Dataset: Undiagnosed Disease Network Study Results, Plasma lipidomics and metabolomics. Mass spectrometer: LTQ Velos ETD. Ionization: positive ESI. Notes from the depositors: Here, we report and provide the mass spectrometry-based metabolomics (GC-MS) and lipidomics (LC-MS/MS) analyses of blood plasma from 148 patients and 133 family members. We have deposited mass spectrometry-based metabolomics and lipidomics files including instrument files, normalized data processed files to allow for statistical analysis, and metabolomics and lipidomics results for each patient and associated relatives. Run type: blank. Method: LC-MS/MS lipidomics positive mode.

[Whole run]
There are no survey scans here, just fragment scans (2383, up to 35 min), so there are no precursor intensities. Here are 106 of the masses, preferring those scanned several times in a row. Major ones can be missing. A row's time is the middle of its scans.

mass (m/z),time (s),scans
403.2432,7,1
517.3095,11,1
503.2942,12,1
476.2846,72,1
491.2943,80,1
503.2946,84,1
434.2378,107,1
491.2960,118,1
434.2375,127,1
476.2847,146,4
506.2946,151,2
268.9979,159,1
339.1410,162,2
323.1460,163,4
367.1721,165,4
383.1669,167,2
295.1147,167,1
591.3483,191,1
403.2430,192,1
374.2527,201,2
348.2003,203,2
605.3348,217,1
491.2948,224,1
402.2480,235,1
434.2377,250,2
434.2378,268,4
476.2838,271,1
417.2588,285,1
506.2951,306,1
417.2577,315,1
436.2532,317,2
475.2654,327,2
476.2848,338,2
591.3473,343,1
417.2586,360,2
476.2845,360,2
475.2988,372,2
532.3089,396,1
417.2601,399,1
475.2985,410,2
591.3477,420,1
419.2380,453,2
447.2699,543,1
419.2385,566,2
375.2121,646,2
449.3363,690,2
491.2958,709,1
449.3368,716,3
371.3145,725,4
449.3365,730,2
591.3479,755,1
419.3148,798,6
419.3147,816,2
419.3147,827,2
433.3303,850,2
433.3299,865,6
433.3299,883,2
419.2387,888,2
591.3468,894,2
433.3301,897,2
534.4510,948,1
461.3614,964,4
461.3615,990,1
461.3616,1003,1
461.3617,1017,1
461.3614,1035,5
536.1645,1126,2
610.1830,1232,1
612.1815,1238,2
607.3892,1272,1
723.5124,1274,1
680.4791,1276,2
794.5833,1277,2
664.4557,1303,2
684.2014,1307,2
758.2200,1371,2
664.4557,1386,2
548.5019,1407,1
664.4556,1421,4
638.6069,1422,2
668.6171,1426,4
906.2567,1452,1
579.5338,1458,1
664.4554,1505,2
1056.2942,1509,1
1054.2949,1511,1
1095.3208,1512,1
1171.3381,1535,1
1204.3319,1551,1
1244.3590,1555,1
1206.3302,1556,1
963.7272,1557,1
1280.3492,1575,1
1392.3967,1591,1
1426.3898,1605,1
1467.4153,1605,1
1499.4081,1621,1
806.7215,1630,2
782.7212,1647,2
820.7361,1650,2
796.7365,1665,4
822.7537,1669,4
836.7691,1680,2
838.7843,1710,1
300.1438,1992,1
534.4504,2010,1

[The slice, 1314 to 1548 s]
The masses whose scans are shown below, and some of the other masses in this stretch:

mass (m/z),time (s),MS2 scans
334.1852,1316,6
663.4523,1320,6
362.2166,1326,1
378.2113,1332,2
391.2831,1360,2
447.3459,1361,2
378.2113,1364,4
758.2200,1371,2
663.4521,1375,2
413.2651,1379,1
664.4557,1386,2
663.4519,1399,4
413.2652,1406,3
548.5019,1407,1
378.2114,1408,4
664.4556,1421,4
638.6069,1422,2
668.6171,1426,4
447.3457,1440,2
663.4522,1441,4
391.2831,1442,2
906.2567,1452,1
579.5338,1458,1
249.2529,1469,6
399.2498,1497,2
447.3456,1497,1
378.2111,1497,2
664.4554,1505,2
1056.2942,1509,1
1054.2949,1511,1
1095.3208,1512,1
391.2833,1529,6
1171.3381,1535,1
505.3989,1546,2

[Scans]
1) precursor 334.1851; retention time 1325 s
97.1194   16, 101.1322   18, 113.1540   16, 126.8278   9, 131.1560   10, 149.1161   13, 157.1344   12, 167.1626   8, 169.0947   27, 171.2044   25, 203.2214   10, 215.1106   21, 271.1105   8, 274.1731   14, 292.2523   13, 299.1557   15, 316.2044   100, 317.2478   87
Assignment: Best ion formula, uncertain: C15H28NO7+. A better scan would help confirm this.

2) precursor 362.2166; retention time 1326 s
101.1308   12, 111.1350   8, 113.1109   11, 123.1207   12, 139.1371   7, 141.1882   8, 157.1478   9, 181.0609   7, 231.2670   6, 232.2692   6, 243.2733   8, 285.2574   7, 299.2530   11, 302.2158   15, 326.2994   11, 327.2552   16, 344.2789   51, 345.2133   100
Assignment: Composition C17H32NO7+; not identified further. A better scan would help confirm this.

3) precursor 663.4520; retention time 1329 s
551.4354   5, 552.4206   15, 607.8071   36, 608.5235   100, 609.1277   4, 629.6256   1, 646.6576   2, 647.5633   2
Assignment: Composition C42H64O4P+; not identified further. A better scan would help confirm this. Much of the strong signal is not assigned to this ion.

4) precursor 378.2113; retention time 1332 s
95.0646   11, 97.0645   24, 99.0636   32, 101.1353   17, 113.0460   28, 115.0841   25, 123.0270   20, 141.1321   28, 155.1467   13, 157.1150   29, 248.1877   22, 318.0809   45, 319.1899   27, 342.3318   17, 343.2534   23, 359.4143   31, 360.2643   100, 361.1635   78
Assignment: Best ion formula, uncertain: C17H32NO8+. A better scan would help confirm this.

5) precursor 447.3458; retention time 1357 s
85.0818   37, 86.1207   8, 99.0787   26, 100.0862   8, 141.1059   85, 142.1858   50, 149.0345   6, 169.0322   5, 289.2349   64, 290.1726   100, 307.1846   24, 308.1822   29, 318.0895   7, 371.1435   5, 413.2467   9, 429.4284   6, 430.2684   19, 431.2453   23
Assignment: Best ion formula, uncertain: C28H47O4+. Much of the strong signal is not assigned to this ion.

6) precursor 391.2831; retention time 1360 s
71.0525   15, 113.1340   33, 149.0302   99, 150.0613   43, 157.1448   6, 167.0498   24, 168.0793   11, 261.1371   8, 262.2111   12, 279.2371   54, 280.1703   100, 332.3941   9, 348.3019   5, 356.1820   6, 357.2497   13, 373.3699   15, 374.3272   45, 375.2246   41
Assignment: Best ion formula, uncertain: C24H39O4+. A better scan would help confirm this. Much of the strong signal is not assigned to this ion.

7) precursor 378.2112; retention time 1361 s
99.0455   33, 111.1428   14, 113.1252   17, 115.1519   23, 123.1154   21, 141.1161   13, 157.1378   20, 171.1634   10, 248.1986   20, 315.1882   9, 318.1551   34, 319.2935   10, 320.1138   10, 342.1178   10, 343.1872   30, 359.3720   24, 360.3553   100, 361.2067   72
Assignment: Best ion formula, uncertain: C17H32NO8+. A better scan would help confirm this.

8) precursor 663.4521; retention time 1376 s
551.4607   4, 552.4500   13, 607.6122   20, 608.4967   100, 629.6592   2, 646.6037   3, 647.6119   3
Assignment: Composition C42H64O4P+; not identified further. A better scan would help confirm this. Much of the strong signal is not assigned to this ion.

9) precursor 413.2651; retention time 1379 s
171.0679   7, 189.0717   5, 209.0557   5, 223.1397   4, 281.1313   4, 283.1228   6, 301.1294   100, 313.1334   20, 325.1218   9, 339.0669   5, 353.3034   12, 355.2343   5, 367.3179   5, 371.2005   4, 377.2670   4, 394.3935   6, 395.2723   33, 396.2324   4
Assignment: Best ion formula, uncertain: C24H38NaO4+. A better scan would help confirm this.

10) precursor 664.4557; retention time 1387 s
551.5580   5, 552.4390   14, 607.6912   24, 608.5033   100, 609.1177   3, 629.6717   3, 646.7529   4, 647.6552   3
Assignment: Best ion formula, uncertain: C42H64O4P+. What was isolated is the M+1 isotope of that ion.

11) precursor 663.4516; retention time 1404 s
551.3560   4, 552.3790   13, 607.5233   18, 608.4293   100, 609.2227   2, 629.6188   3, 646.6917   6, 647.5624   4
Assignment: Composition C42H64O4P+; not identified further. A better scan would help confirm this.

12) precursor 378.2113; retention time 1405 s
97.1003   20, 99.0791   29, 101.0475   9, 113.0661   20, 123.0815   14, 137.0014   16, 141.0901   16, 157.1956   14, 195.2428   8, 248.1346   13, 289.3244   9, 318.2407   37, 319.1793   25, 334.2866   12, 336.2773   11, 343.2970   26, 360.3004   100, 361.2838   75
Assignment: Best ion formula, uncertain: C17H32NO8+. A better scan would help confirm this.

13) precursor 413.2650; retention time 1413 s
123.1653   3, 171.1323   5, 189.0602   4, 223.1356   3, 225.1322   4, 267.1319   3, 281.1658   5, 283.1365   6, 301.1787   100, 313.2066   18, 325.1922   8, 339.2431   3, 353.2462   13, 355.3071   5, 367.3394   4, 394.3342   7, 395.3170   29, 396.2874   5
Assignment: Best ion formula, uncertain: C24H38NaO4+.
Annotated peaks:
- 301.1787 = C19H25O3+
- 353.2462 = C24H33O2+

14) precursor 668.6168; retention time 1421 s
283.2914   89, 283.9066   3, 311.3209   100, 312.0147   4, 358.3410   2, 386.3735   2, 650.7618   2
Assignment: Best ion formula, uncertain: C41H82NO5+. A better scan would help confirm this.

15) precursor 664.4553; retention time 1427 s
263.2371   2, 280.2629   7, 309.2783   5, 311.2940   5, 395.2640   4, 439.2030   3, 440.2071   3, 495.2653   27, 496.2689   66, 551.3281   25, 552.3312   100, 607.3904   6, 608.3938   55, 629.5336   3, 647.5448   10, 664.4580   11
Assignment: Best ion formula, uncertain: C42H64O4P+. What was isolated is the M+1 isotope of that ion.

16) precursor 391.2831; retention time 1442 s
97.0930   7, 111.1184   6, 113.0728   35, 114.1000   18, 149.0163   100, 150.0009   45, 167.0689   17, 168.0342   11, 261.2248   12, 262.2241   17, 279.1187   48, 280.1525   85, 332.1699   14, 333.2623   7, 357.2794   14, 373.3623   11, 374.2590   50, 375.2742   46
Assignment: Composition C24H39O4+; not identified further. A better scan would help confirm this. Much of the strong signal is not assigned to this ion.

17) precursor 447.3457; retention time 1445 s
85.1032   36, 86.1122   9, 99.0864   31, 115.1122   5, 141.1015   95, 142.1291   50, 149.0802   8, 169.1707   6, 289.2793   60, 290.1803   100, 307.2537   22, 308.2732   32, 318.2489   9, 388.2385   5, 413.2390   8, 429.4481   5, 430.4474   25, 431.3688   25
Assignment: Best ion formula, uncertain: C28H47O4+. Much of the strong signal is not assigned to this ion.

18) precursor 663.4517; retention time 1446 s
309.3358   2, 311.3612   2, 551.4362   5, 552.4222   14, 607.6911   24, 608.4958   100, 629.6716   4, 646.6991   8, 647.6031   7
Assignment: Best ion formula, uncertain: C42H64O4P+. A better scan would help confirm this. Much of the strong signal is not assigned to this ion.

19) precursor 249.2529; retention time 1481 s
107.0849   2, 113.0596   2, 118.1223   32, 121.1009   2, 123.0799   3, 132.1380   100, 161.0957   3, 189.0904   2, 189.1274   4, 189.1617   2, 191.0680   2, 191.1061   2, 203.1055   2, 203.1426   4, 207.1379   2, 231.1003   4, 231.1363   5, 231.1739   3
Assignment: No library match. No confident formula. By mass alone: 132.1380 C7H18NO+, 118.1223 C6H16NO+.

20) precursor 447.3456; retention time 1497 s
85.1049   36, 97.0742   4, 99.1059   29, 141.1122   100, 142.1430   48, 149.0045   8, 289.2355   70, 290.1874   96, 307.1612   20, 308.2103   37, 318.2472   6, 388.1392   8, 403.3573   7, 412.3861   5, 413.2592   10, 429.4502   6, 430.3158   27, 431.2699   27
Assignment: Best ion formula, uncertain: C28H47O4+. Much of the strong signal is not assigned to this ion.

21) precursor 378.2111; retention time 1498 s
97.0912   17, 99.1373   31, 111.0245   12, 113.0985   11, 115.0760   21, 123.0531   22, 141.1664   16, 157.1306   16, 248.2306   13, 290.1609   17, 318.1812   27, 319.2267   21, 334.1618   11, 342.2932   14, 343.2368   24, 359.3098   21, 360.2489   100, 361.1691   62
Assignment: Best ion formula, uncertain: C17H32NO8+. A better scan would help confirm this.

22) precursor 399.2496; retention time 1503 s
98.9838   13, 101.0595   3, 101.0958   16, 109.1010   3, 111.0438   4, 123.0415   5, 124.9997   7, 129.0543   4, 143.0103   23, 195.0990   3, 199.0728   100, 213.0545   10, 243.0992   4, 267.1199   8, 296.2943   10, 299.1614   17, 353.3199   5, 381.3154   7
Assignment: Likely Tri(butoxyethyl)phosphate, CCCCOCCOP(=O)(OCCOCCCC)OCCOCCCC (C18H39O7P, [M+H]+). Likely class: Organic phosphoric acids and derivatives.
Possible structures for C18H39O7P [M+H]+ (probability):
- Tri(butoxyethyl)phosphate, CCCCOCCOP(=O)(OCCOCCCC)OCCOCCCC: 89%
- not listed: 11%
Annotated peaks:
- 98.9838 = H4O4P+
- 101.0958 = C6H13O+ (*CCOCCCC)
- 111.0438 = C6H7O2+
- 124.9997 = C2H6O4P+
- 143.0103 = C2H8O5P+
- 199.0728 = C6H16O5P+
- 299.1614 = C12H28O6P+ (*OP(=O)(OCCOCCCC)OCCOCCCC)

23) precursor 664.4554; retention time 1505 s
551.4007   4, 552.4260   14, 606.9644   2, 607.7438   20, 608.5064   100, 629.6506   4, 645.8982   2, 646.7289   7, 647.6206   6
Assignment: Best ion formula, uncertain: C42H64O4P+. What was isolated is the M+1 isotope of that ion.

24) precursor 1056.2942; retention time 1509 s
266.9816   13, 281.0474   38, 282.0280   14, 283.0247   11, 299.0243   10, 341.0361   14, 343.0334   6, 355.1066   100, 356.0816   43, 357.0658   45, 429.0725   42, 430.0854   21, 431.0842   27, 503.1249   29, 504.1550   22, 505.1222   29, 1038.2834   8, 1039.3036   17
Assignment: Likely siloxane background ion. A better scan would help confirm this.

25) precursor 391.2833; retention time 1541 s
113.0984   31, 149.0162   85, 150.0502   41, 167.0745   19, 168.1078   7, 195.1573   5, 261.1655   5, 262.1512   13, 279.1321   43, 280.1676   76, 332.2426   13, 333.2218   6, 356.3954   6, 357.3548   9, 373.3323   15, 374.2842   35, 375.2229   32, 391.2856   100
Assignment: Best ion formula, uncertain: C24H39O4+. Much of the strong signal is not assigned to this ion.

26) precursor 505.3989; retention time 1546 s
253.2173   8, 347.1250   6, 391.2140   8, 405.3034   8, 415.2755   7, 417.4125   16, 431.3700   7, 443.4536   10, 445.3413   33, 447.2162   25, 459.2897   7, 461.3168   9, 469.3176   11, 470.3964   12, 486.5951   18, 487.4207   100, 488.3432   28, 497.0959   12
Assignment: Best ion formula, uncertain: C30H53N2O4+. A better scan would help confirm this.

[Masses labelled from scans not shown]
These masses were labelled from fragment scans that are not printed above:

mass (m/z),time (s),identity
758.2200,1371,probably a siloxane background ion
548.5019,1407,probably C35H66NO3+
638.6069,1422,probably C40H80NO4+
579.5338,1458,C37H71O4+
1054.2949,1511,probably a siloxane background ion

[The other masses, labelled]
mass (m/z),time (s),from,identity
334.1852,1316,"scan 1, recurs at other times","tentatively C15H28NO7+ (perhaps background, or a peak's tail)"
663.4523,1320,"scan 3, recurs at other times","probably C42H64O4P+ (the spectrum may be mixed) (perhaps background, or a peak's tail)"
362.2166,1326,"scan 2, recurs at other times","probably C17H32NO7+ (perhaps background, or a peak's tail)"
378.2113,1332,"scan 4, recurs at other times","tentatively C17H32NO8+ (perhaps background, or a peak's tail)"
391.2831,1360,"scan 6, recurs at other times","tentatively C24H39O4+ (the spectrum may be mixed) (perhaps background, or a peak's tail)"
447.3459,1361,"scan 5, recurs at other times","tentatively C28H47O4+ (the spectrum may be mixed) (perhaps background, or a peak's tail)"
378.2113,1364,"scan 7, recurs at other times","tentatively C17H32NO8+ (perhaps background, or a peak's tail)"
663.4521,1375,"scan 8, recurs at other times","probably C42H64O4P+ (the spectrum may be mixed) (perhaps background, or a peak's tail)"
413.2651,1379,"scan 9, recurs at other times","tentatively C24H38NaO4+ (perhaps background, or a peak's tail)"
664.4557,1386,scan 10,perhaps an isotope peak of C42H64O4P+
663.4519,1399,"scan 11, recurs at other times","probably C42H64O4P+ (perhaps background, or a peak's tail)"
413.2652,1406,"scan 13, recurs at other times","tentatively C24H38NaO4+ (perhaps background, or a peak's tail)"
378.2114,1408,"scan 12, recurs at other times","tentatively C17H32NO8+ (perhaps background, or a peak's tail)"
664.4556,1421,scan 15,perhaps an isotope peak of C42H64O4P+
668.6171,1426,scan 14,tentatively C41H82NO5+
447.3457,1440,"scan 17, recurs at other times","tentatively C28H47O4+ (the spectrum may be mixed) (perhaps background, or a peak's tail)"
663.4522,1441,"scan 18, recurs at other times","tentatively C42H64O4P+ (the spectrum may be mixed) (perhaps background, or a peak's tail)"
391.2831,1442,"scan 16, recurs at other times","probably C24H39O4+ (the spectrum may be mixed) (perhaps background, or a peak's tail)"
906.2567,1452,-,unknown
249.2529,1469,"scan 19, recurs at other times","unknown (perhaps background, or a peak's tail)"
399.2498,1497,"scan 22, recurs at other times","likely Tri(butoxyethyl)phosphate, C18H39O7P [M+H]+, usually a lab contaminant (perhaps background, or a peak's tail)"
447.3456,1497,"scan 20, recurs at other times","tentatively C28H47O4+ (the spectrum may be mixed) (perhaps background, or a peak's tail)"
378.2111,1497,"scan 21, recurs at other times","tentatively C17H32NO8+ (perhaps background, or a peak's tail)"
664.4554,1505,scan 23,perhaps an isotope peak of C42H64O4P+
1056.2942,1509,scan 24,probably a siloxane background ion
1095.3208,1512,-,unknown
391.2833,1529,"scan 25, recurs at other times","tentatively C24H39O4+ (the spectrum may be mixed) (perhaps background, or a peak's tail)"
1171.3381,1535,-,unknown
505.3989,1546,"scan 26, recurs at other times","tentatively C30H53N2O4+ (perhaps background, or a peak's tail)"